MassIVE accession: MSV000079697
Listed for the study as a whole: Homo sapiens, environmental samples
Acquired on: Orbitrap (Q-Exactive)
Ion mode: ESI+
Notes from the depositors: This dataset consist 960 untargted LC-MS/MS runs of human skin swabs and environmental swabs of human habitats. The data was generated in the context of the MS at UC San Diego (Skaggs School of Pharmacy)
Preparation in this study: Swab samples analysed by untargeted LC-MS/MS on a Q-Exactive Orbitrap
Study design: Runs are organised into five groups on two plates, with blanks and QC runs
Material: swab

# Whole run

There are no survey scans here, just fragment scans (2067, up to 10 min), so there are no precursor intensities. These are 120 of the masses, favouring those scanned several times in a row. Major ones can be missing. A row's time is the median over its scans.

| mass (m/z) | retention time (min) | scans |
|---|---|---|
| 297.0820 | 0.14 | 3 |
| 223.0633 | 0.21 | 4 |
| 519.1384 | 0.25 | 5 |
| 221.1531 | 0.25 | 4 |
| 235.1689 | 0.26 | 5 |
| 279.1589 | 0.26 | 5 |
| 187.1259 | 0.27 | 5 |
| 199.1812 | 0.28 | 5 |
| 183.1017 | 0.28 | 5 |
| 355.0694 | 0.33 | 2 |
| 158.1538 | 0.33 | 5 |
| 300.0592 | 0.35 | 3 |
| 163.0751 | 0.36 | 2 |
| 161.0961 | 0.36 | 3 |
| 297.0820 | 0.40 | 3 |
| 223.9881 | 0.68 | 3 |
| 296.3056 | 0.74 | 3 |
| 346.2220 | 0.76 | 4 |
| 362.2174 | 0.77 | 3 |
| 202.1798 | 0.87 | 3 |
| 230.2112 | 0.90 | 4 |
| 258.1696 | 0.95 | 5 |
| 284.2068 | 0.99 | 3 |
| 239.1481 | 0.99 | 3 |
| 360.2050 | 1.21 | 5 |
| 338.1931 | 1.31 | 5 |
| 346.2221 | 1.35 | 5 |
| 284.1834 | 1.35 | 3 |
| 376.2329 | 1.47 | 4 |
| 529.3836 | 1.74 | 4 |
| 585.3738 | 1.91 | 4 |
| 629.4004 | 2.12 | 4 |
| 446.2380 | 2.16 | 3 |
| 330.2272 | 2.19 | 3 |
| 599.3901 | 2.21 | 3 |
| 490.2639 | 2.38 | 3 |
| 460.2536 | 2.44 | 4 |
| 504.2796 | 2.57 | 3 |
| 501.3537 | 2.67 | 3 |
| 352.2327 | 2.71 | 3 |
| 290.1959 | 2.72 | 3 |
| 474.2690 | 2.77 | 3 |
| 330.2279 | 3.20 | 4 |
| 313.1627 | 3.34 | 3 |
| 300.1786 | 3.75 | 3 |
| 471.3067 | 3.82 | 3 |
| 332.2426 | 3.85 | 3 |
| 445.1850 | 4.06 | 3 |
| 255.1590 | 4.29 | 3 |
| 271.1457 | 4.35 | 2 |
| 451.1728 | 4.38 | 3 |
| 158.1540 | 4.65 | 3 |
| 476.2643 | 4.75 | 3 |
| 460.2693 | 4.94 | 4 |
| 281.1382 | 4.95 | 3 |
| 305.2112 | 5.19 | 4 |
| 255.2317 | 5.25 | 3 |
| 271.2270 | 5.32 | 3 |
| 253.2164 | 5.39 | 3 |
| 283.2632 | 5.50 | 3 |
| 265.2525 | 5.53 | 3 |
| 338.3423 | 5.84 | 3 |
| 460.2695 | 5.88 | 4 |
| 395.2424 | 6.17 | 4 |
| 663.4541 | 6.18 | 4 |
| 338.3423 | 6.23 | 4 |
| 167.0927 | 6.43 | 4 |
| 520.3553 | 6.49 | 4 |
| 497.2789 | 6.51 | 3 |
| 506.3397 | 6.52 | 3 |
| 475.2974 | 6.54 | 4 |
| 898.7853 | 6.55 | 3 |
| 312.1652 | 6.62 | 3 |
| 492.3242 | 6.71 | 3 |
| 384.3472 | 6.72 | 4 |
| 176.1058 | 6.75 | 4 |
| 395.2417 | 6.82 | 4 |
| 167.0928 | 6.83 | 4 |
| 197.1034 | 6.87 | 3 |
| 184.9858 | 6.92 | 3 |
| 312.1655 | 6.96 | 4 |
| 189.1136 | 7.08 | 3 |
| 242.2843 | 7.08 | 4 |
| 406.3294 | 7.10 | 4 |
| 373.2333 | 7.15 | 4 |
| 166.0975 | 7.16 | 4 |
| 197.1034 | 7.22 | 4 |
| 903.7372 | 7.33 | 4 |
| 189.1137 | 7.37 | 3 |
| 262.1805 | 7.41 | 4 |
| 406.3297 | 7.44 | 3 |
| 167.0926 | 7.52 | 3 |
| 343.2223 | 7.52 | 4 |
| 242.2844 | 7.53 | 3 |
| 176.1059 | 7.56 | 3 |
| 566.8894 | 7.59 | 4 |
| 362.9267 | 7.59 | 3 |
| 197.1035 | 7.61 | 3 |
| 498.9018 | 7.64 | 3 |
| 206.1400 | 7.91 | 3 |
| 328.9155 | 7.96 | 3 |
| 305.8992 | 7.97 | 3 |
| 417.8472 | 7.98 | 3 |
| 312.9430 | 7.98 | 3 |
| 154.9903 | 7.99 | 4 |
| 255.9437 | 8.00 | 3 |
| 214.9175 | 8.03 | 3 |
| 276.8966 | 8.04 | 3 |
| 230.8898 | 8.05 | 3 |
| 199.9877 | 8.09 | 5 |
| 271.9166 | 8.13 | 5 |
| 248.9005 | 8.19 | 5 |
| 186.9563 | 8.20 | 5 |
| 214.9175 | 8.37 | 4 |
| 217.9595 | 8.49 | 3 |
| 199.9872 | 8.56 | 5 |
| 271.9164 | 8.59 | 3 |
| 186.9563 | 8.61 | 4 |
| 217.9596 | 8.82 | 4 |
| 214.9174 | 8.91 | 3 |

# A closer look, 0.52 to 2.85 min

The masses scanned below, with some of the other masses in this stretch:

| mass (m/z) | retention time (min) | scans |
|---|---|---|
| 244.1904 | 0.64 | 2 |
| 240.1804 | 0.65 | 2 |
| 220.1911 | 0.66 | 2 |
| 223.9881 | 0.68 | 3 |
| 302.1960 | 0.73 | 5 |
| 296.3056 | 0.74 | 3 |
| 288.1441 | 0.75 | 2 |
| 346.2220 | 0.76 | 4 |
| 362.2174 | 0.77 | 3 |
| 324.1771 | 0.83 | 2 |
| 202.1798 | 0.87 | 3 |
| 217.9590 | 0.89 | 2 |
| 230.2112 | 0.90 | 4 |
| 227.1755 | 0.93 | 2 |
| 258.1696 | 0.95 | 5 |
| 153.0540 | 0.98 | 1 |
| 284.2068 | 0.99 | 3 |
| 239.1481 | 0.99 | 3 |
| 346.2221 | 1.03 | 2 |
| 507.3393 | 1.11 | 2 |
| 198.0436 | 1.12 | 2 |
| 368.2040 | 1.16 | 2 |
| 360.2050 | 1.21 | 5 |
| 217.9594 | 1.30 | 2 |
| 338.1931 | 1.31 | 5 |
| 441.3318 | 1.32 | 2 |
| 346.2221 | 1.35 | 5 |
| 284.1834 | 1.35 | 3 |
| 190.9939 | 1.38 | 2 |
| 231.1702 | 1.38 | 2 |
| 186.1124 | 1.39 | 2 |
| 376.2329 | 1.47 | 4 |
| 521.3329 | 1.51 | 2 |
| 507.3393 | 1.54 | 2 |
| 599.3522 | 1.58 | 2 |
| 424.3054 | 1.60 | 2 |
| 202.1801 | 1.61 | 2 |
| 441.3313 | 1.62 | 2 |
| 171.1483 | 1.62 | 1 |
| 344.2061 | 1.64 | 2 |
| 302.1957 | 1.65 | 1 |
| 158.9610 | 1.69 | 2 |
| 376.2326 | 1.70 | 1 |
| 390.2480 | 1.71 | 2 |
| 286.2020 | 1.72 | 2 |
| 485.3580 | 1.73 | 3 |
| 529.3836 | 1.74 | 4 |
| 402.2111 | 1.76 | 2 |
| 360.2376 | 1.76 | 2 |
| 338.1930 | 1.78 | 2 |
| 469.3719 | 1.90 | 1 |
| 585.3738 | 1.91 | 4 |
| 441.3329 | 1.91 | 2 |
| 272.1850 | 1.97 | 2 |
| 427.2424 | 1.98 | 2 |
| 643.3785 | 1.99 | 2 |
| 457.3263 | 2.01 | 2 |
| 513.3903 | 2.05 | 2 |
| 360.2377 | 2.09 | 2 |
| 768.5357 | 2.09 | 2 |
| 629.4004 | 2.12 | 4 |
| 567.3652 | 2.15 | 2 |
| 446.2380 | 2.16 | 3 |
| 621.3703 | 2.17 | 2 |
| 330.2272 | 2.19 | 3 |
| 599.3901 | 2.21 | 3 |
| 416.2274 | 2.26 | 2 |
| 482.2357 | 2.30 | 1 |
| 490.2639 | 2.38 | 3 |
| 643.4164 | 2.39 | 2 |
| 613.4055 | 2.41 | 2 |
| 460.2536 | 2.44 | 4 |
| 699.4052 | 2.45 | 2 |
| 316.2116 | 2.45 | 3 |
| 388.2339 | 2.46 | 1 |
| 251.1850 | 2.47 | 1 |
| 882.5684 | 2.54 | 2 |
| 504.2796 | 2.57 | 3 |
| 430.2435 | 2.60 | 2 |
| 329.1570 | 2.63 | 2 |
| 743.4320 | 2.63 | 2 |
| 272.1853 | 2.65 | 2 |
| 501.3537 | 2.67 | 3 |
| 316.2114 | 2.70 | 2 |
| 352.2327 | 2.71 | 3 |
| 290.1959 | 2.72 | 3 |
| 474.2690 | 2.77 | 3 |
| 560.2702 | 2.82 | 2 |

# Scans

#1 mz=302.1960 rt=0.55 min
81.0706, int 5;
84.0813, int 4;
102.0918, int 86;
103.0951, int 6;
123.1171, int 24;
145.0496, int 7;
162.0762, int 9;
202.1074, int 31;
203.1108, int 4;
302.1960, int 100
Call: [M+H]+ of C15H27NO5; a weak lead is CC1(C)CC(OC(=O)CCC(=O)O)CC(C)(C)N1CCO or something close to it. Estimated probability 0.51.
Peak formulas, by exact mass: 81.0706 C6H9+; 84.0813 C5H10N+; 102.0918 C5H12NO+; 145.0496 C6H9O4+; 162.0762 C6H12NO4+; 202.1074 C9H16NO4+; 302.1960 C15H28NO5+ (precursor)

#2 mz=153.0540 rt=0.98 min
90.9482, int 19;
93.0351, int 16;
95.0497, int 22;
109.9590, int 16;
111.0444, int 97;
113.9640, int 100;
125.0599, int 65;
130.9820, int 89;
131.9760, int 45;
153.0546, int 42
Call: Composition C8H9O3+; not identified further. Some main peaks are unassigned, so the spectrum may be mixed.

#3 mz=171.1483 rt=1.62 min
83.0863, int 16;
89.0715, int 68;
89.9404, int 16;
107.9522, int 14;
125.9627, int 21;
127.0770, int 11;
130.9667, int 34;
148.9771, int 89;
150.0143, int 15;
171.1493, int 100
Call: Best ion formula, uncertain: C9H19N2O+. Some main peaks are unassigned, so the spectrum may be mixed.

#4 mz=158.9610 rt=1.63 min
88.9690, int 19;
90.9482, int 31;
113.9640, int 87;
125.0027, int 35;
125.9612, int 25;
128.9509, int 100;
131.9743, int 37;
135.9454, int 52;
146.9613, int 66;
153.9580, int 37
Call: Likely inorganic or metal-containing ion. Estimated probability 0.80.

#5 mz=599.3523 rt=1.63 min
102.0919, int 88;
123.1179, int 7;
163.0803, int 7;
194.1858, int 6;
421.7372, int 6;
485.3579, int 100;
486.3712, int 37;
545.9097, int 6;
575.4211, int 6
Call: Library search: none. Formula: undetermined. Small ions: 102.0919 C5H12NO+.

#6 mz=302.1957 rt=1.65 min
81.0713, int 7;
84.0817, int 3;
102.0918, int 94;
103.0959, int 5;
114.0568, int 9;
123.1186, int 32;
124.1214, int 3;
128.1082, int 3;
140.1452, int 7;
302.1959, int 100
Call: Best ion formula, uncertain: C15H28NO5+. A better scan would help confirm this. Estimated probability 0.75.
Peak formulas, by exact mass: 102.0918 C5H12NO+; 302.1959 C15H28NO5+ (precursor)

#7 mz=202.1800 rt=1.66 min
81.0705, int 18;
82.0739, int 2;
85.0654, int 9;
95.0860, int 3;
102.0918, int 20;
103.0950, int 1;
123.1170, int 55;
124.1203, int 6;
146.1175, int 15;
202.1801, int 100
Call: Likely 4-Hydroxy-1-(2-hydroxyethyl)-2,2,6,6-tetramethylpiperidine, CC1(C)CC(O)CC(C)(C)N1CCO (C11H23NO2, [M+H]+). Estimated probability 0.79.
Peak formulas, by exact mass: 81.0705 C6H9+; 85.0654 C5H9O+; 95.0860 C7H11+; 102.0918 C5H12NO+; 146.1175 C7H16NO2+ loss of C4H8; 202.1801 C11H24NO2+ (precursor)
Structure candidates for C11H23NO2 [M+H]+, most likely first: 4-Hydroxy-1-(2-hydroxyethyl)-2,2,6,6-tetramethylpiperidine, CC1(C)CC(O)CC(C)(C)N1CCO (79%); 1-(1-hydroxyethyl)-2,2,6,6-tetramethylpiperidin-4-ol, CC(O)N1C(C)(C)CC(O)CC1(C)C (5%); something else (16%)

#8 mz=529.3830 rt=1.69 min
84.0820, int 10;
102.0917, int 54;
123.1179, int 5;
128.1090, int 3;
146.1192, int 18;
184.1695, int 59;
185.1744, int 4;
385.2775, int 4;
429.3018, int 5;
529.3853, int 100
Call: C28H53N2O7+; most likely C28H52N2O7 as [M+H]+. No structure assigned. A better scan would help confirm this. Estimated probability 0.85.
Peak formulas, by exact mass: 84.0820 C5H10N+; 102.0917 C5H12NO+; 184.1695 C11H22NO+; 429.3018 C27H41O4+; 529.3853 C28H53N2O7+ (precursor)

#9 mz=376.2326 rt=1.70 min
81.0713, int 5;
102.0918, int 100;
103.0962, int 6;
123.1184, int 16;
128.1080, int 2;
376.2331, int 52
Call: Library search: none. Formula candidates: C18H34NO7+, score 0.35. Small ions: 102.0918 C5H12NO+.

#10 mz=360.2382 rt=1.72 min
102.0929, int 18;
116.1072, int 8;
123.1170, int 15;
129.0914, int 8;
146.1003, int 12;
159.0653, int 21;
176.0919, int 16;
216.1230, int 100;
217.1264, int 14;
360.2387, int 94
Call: Best ion formula, uncertain: C18H34NO6+. Estimated probability 0.58.
Peak formulas, by exact mass: 116.1072 C6H14NO+; 129.0914 C7H13O2+; 159.0653 C7H11O4+; 176.0919 C7H14NO4+; 216.1230 C10H18NO4+; 360.2387 C18H34NO6+ (precursor)

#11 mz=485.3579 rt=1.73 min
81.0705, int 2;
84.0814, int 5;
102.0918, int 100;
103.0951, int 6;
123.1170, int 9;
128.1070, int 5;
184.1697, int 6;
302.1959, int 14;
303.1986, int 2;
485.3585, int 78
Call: Likely CC1(C)CC(OC(=O)CCC(=O)OC2CC(C)(C)N(CCO)C(C)(C)C2)CC(C)(C)N1CCO (C26H48N2O6, [M+H]+). Estimated probability 0.72. Likely class: Piperidines.
Peak formulas, by exact mass: 84.0814 C5H10N+ tetrahydropyridinium (piperidine type); 102.0918 C5H12NO+; 128.1070 C7H14NO+; 184.1697 C11H22NO+ from *C1CC(C)(C)N(CCO)C(C)(C)C1; 302.1959 C15H28NO5+ from *OC(=O)CCC(=O)OC1CC(C)(C)N(CCO)C(C)(C)C1; 485.3585 C26H49N2O6+ (precursor)
Structure candidates for C26H48N2O6 [M+H]+, most likely first: CC1(C)CC(OC(=O)CCC(=O)OC2CC(C)(C)N(CCO)C(C)(C)C2)CC(C)(C)N1CCO (72%); CCON1C(C)(C)CC(OC(=O)CCC(=O)OC2CC(C)(C)N(OCC)C(C)(C)C2)CC1(C)C (4%); something else (24%)

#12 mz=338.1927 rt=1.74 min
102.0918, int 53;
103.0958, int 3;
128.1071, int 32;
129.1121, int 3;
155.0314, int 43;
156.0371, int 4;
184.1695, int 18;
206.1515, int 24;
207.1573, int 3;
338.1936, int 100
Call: Best ion formula, uncertain: C16H29NNaO5+. Estimated probability 0.64.
Peak formulas, by exact mass: 102.0918 C5H12NO+; 128.1071 C7H14NO+; 155.0314 C5H8NaO4+; 184.1695 C11H22NO+; 206.1515 C11H21NNaO+; 338.1936 C16H29NNaO5+ (precursor)
Structure candidates for C16H29NO5 [M+Na]+, most likely first: COC(=O)CCC(=O)OC1CC(C)(C)N(CCO)C(C)(C)C1 (in silico) (12%); something else (88%)

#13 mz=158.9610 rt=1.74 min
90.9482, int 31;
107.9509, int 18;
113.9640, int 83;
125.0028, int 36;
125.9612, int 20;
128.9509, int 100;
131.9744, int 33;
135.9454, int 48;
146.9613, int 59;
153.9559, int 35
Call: Likely inorganic or metal-containing ion. Estimated probability 0.80.

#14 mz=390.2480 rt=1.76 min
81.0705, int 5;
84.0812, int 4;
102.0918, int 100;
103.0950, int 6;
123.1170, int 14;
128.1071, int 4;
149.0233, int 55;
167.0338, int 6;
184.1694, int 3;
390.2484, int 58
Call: C19H36NO7+; most likely C19H35NO7 as [M+H]+. No structure assigned. Estimated probability 0.83.
Peak formulas, by exact mass: 81.0705 C6H9+; 84.0812 C5H10N+; 102.0918 C5H12NO+; 149.0233 C8H5O3+; 167.0338 C8H7O4+; 390.2484 C19H36NO7+ (precursor)
Structure candidates for C19H35NO7 [M+H]+, most likely first: CC1(C)CC(OC(=O)CCC(=O)OCCOCCO)CC(C)(C)N1CCO (in silico) (16%); something else (84%)

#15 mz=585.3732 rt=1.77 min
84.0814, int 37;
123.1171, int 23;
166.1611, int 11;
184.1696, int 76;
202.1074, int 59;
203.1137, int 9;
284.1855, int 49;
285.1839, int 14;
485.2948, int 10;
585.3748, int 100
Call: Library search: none. Formula: undetermined. Small ions: 84.0814 C5H10N+. Often a marker: 84.0814 (lysine or pipecolate immonium); isomers are possible.

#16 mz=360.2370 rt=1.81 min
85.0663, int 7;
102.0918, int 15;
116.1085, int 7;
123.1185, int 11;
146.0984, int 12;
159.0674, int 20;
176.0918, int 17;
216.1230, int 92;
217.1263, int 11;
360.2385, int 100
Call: C18H34NO6+; most likely C18H33NO6 as [M+H]+. No structure assigned. A better scan would help confirm this. Estimated probability 0.73.
Peak formulas, by exact mass: 102.0918 C5H12NO+; 176.0918 C7H14NO4+; 216.1230 C10H18NO4+; 360.2385 C18H34NO6+ (precursor)
Structure candidates for C18H33NO6 [M+H]+, most likely first: COC(=O)CCC(=O)OCCOCCN1C(C)(C)CC(O)CC1(C)C (in silico) (9%); COC(=O)CCC(=O)OC1CC(C)(C)N(OCC(C)(C)O)C(C)(C)C1 (5%); something else (86%)

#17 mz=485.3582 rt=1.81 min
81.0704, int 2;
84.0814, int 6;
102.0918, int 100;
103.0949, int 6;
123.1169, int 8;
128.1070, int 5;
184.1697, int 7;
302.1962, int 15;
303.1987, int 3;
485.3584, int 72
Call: Likely CC1(C)CC(OC(=O)CCC(=O)OC2CC(C)(C)N(CCO)C(C)(C)C2)CC(C)(C)N1CCO (C26H48N2O6, [M+H]+). Estimated probability 0.72. Likely class: Piperidines.
Peak formulas, by exact mass: 84.0814 C5H10N+ tetrahydropyridinium (piperidine type); 102.0918 C5H12NO+; 128.1070 C7H14NO+; 184.1697 C11H22NO+ from *C1CC(C)(C)N(CCO)C(C)(C)C1; 302.1962 C15H28NO5+ from *OC(=O)CCC(=O)OC1CC(C)(C)N(CCO)C(C)(C)C1; 485.3584 C26H49N2O6+ (precursor)
Structure candidates for C26H48N2O6 [M+H]+, most likely first: CC1(C)CC(OC(=O)CCC(=O)OC2CC(C)(C)N(CCO)C(C)(C)C2)CC(C)(C)N1CCO (72%); CCON1C(C)(C)CC(OC(=O)CCC(=O)OC2CC(C)(C)N(OCC)C(C)(C)C2)CC1(C)C (4%); something else (24%)

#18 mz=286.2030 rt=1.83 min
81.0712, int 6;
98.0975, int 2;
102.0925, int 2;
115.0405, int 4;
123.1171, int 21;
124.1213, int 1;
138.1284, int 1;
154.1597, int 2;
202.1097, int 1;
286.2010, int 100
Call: Best ion formula, uncertain: C15H28NO4+. Estimated probability 0.85.
Peak formulas, by exact mass: 98.0975 C6H12N+; 102.0925 C5H12NO+; 138.1284 C9H16N+; 154.1597 C10H20N+; 286.2010 C15H28NO4+ (precursor)

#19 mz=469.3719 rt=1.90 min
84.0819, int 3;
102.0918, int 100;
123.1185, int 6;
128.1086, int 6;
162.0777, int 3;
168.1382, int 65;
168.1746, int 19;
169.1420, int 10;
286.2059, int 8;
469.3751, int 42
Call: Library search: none. Formula: undetermined. Small ions: 168.1746 C11H22N+, 102.0918 C5H12NO+.

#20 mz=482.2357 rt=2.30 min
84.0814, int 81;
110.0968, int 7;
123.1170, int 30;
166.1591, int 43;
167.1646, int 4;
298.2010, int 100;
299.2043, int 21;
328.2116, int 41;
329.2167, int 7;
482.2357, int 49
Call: C22H37NNaO9+; most likely C22H37NO9 as [M+Na]+. No structure assigned. This ion alone may not settle the call. Estimated probability 0.81.
Peak formulas, by exact mass: 84.0814 C5H10N+; 110.0968 C7H12N+; 166.1591 C11H20N+; 482.2357 C22H37NNaO9+ (precursor)

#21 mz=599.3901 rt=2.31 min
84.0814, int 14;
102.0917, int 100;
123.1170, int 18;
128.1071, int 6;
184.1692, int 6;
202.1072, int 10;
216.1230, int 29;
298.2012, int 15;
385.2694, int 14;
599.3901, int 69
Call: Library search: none. Formula: undetermined. Small ions: 102.0917 C5H12NO+, 84.0814 C5H10N+.

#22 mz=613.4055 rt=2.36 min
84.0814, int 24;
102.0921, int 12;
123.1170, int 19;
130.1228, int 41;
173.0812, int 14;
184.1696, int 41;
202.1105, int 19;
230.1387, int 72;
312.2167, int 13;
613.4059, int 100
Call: Best ion formula, uncertain: C32H57N2O9+. A better scan would help confirm this. Estimated probability 0.72.
Peak formulas, by exact mass: 84.0814 C5H10N+; 102.0921 C5H12NO+; 130.1228 C7H16NO+; 173.0812 C8H13O4+; 184.1696 C11H22NO+; 202.1105 C12H14N2O+•; 230.1387 C11H20NO4+; 312.2167 C17H30NO4+; 613.4059 C32H57N2O9+ (precursor)
Structure candidates for C32H56N2O9 [M+H]+, most likely first: CCOC(=O)CCC(=O)OCCN1C(C)(C)CC(OC(=O)CCC(=O)OC2CC(C)(C)N(CCO)C(C)(C)C2)CC1(C)C (in silico) (10%); something else (90%)

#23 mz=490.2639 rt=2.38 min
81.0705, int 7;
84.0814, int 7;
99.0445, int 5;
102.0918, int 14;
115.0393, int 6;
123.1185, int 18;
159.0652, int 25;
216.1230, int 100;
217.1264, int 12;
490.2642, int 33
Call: Best ion formula, uncertain: C23H40NO10+. A better scan would help confirm this. Estimated probability 0.69.
Peak formulas, by exact mass: 81.0705 C6H9+; 84.0814 C5H10N+; 99.0445 C5H7O2+; 102.0918 C5H12NO+; 115.0393 C5H7O3+; 159.0652 C7H11O4+; 216.1230 C10H18NO4+; 490.2642 C23H40NO10+ (precursor)

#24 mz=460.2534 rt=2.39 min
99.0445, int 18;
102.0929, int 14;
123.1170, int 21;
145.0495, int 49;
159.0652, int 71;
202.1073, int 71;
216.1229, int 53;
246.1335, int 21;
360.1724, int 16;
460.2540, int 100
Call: C22H38NO9+; most likely C22H37NO9 as [M+H]+. No structure assigned. A better scan would help confirm this. Estimated probability 0.73.
Peak formulas, by exact mass: 99.0445 C5H7O2+; 145.0495 C6H9O4+; 159.0652 C7H11O4+; 202.1073 C9H16NO4+; 216.1229 C10H18NO4+; 246.1335 C11H20NO5+; 460.2540 C22H38NO9+ (precursor)
Structure candidates for C22H37NO9 [M+H]+, most likely first: COC(=O)CCC(=O)OCCOC(=O)CCC(=O)OCCN1C(C)(C)CC(O)CC1(C)C (in silico) (13%); something else (87%)

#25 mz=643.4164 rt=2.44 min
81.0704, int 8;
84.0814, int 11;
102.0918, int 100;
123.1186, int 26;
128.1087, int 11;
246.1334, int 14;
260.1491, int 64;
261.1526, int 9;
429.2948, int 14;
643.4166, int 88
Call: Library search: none. Formula: undetermined. Small ions: 102.0918 C5H12NO+, 84.0814 C5H10N+, 81.0704 C6H9+.

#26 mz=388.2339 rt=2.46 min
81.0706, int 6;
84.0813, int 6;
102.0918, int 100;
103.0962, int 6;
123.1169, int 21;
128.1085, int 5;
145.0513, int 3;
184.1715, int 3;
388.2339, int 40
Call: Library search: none. Formula candidates: C19H34NO7+, score 0.61. Small ions: 102.0918 C5H12NO+, 84.0813 C5H10N+, 81.0706 C6H9+.

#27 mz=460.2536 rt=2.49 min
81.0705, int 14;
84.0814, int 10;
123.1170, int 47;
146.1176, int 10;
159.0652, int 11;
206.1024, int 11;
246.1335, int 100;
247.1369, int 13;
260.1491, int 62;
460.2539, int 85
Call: C22H38NO9+; most likely C22H37NO9 as [M+H]+. No structure assigned. A better scan would help confirm this. Estimated probability 0.73.
Peak formulas, by exact mass: 81.0705 C6H9+; 84.0814 C5H10N+; 146.1176 C7H16NO2+; 159.0652 C7H11O4+; 206.1024 C8H16NO5+; 246.1335 C11H20NO5+; 260.1491 C12H22NO5+; 460.2539 C22H38NO9+ (precursor)
Structure candidates for C22H37NO9 [M+H]+, most likely first: COC(=O)CCC(=O)OCCOC(=O)CCC(=O)OCCN1C(C)(C)CC(O)CC1(C)C (in silico) (13%); something else (87%)

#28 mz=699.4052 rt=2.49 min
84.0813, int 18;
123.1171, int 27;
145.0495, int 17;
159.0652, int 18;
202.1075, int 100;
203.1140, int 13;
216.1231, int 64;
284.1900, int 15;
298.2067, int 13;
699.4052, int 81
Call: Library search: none. Formula: undetermined. Small ions: 84.0813 C5H10N+. Often a marker: 84.0813 (lysine or pipecolate immonium); isomers are possible.

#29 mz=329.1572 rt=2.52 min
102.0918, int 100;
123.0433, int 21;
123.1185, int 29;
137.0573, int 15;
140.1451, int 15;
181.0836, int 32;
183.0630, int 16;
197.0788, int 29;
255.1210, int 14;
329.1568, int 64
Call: Best ion formula, uncertain: C14H26NaO7+. A better scan would help confirm this.

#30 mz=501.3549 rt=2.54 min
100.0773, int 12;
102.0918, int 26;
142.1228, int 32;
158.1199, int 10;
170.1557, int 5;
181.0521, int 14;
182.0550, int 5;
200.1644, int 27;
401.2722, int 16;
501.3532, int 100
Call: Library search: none. Formula: undetermined. Small ions: 102.0918 C5H12NO+.

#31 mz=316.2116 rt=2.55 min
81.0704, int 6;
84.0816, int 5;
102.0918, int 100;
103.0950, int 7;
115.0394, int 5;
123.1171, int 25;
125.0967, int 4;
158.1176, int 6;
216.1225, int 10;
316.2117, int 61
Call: C16H30NO5+; most likely C16H29NO5 as [M+H]+. No structure assigned. Estimated probability 0.89. Likely class: Fatty Acyls.
Peak formulas, by exact mass: 81.0704 C6H9+; 84.0816 C5H10N+; 102.0918 C5H12NO+; 115.0394 C5H7O3+; 158.1176 C8H16NO2+; 316.2117 C16H30NO5+ (precursor)
Structure candidates for C16H29NO5 [M+H]+, most likely first: COC(=O)CCC(=O)OCCN1C(C)(C)CC(O)CC1(C)C (11%); CC1(C)CC(OC(=O)CCCC(=O)O)CC(C)(C)N1CCO (in silico) (3%); COC(=O)CCC(=O)OC1CC(C)(C)N(CCO)C(C)(C)C1 (in silico) (3%); something else (83%)

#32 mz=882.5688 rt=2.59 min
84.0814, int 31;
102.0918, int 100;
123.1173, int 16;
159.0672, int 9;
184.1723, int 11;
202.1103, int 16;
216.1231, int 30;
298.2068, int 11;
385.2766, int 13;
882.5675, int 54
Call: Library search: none. Formula: undetermined. Small ions: 102.0918 C5H12NO+, 84.0814 C5H10N+. Often a marker: 84.0814 (lysine or pipecolate immonium); isomers are possible.

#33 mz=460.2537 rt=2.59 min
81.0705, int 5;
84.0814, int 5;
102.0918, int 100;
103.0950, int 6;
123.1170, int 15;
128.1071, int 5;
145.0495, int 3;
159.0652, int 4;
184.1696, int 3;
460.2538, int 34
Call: Best ion formula, uncertain: C22H38NO9+. A better scan would help confirm this. Estimated probability 0.73.
Peak formulas, by exact mass: 81.0705 C6H9+; 84.0814 C5H10N+; 102.0918 C5H12NO+; 128.1071 C7H14NO+; 159.0652 C7H11O4+; 460.2538 C22H38NO9+ (precursor)
Structure candidates for C22H37NO9 [M+H]+, most likely first: COC(=O)CCC(=O)OCCOC(=O)CCC(=O)OCCN1C(C)(C)CC(O)CC1(C)C (in silico) (11%); something else (89%)

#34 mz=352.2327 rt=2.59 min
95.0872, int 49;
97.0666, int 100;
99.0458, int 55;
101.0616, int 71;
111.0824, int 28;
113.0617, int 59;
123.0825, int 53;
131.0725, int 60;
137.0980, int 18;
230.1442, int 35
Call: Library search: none. Formula: undetermined.

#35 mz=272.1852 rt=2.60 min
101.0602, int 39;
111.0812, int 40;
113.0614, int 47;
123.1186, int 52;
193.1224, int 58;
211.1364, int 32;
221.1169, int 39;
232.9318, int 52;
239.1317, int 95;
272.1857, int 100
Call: Best ion formula, uncertain: C14H26NO4+. Some main peaks are unassigned, so the spectrum may be mixed.

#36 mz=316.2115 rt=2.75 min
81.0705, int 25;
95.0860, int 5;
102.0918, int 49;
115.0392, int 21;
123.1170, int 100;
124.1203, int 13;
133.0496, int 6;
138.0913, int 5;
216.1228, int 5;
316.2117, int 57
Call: C16H30NO5+; most likely C16H29NO5 as [M+H]+. No structure assigned. Estimated probability 0.86. Likely class: Fatty Acyls.
Peak formulas, by exact mass: 81.0705 C6H9+; 95.0860 C7H11+; 102.0918 C5H12NO+; 115.0392 C5H7O3+; 133.0496 C5H9O4+; 138.0913 C8H12NO+; 216.1228 C10H18NO4+; 316.2117 C16H30NO5+ (precursor)
Structure candidates for C16H29NO5 [M+H]+, most likely first: COC(=O)CCC(=O)OC1CC(C)(C)N(CCO)C(C)(C)C1 (in silico) (16%); COC(=O)CCC(=O)OCCN1C(C)(C)CC(O)CC1(C)C (6%); something else (78%)

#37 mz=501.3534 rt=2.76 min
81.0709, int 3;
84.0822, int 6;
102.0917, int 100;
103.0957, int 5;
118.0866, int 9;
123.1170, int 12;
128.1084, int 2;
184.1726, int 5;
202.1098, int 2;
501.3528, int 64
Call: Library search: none. Formula candidates: C26H49N2O7+, score 0.31. Small ions: 118.0866 C5H12NO2+, 102.0917 C5H12NO+.

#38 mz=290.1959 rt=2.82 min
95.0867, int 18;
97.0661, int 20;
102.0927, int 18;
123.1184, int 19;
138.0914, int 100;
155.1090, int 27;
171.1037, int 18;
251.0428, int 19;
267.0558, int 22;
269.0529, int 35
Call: Composition C14H28NO5+; not identified further. A better scan would help confirm this.

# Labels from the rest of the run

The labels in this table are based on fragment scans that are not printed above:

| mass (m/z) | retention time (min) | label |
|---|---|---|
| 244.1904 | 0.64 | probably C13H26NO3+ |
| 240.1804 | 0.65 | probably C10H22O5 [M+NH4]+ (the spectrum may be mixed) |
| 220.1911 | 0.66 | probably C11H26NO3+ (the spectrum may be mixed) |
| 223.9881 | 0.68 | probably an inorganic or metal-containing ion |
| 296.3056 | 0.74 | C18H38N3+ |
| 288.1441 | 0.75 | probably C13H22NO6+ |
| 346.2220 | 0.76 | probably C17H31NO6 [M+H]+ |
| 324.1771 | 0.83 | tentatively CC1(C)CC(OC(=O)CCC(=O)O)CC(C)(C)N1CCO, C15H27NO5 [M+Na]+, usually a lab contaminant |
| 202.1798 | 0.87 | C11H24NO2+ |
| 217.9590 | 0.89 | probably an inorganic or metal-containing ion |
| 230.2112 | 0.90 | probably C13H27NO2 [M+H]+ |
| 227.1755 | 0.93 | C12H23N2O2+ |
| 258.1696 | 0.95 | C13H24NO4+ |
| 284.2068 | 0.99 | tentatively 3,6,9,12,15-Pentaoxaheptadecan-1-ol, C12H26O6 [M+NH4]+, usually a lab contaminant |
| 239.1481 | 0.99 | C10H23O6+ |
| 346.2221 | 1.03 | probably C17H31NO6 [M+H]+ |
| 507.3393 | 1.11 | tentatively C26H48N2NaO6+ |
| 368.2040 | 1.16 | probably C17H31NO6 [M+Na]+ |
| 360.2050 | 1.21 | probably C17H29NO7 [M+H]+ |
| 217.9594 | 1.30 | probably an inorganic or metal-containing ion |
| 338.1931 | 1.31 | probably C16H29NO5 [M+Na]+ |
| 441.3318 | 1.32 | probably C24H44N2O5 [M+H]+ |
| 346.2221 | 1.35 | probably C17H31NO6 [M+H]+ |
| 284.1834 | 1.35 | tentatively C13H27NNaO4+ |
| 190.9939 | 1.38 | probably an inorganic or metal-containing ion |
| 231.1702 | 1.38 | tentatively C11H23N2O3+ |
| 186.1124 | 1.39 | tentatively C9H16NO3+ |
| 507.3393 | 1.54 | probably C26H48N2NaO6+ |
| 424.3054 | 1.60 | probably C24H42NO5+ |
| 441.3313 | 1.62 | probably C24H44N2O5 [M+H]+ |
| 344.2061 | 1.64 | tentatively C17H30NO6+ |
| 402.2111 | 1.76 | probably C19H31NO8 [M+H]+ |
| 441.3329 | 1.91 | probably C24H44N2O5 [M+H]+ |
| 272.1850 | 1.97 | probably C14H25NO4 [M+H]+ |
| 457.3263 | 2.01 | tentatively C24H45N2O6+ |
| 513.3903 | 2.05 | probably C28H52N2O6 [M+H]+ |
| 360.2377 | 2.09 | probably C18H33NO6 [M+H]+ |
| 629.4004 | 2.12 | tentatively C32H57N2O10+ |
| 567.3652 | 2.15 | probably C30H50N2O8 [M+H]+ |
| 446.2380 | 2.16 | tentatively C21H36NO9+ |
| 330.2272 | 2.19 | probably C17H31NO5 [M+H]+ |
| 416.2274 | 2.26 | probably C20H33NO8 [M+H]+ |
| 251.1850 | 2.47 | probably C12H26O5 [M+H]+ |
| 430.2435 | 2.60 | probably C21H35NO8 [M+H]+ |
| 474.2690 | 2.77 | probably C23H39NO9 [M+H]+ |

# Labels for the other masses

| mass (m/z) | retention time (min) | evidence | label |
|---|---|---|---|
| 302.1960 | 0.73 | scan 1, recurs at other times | tentatively CC1(C)CC(OC(=O)CCC(=O)O)CC(C)(C)N1CCO or an isomer, C15H27NO5 [M+H]+, usually a lab contaminant (perhaps background, or a peak's tail) |
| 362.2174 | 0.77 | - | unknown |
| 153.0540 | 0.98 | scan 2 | probably C8H9O3+ (the spectrum may be mixed) |
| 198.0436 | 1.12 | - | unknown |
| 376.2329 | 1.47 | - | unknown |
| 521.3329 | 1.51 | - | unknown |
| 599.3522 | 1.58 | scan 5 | unknown |
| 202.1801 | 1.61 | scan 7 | likely 4-Hydroxy-1-(2-hydroxyethyl)-2,2,6,6-tetramethylpiperidine, C11H23NO2 [M+H]+, usually a lab contaminant |
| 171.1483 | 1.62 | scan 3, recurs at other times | tentatively C9H19N2O+ (the spectrum may be mixed) (perhaps background, or a peak's tail) |
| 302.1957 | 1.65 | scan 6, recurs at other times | tentatively C15H28NO5+ (perhaps background, or a peak's tail) |
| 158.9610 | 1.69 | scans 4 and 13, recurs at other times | probably an inorganic or metal-containing ion (perhaps background, or a peak's tail) |
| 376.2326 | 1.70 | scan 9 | unknown |
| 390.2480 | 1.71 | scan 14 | probably C19H35NO7 [M+H]+ |
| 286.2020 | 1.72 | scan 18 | tentatively C15H28NO4+ |
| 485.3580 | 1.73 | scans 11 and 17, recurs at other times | likely CC1(C)CC(OC(=O)CCC(=O)OC2CC(C)(C)N(CCO)C(C)(C)C2)CC(C)(C)N1CCO, C26H48N2O6 [M+H]+, usually a lab contaminant (perhaps background, or a peak's tail) |
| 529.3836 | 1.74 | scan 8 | probably C28H52N2O7 [M+H]+ |
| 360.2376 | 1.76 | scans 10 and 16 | probably C18H33NO6 [M+H]+ |
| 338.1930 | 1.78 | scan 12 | tentatively C16H29NNaO5+ |
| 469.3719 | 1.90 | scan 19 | unknown |
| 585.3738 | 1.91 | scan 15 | unknown |
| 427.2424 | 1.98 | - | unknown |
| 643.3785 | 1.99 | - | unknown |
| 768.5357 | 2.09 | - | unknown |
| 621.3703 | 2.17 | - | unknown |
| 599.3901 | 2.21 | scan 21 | unknown |
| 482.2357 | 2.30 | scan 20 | probably C22H37NO9 [M+Na]+ |
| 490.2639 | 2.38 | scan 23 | tentatively C23H40NO10+ |
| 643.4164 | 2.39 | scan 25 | unknown |
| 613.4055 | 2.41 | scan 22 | tentatively C32H57N2O9+ |
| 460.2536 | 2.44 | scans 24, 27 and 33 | probably C22H37NO9 [M+H]+ |
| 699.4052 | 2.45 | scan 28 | unknown |
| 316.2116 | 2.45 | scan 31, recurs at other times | probably C16H29NO5 [M+H]+ (perhaps background, or a peak's tail) |
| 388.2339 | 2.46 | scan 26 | unknown |
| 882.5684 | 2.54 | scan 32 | unknown |
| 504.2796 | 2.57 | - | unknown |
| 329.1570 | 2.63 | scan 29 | tentatively C14H26NaO7+ |
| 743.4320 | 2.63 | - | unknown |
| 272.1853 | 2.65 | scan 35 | tentatively C14H26NO4+ (the spectrum may be mixed) |
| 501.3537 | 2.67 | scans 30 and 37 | unknown |
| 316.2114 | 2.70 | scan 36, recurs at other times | probably C16H29NO5 [M+H]+ (perhaps background, or a peak's tail) |
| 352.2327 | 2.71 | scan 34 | unknown |
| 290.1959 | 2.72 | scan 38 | probably C14H28NO5+ |
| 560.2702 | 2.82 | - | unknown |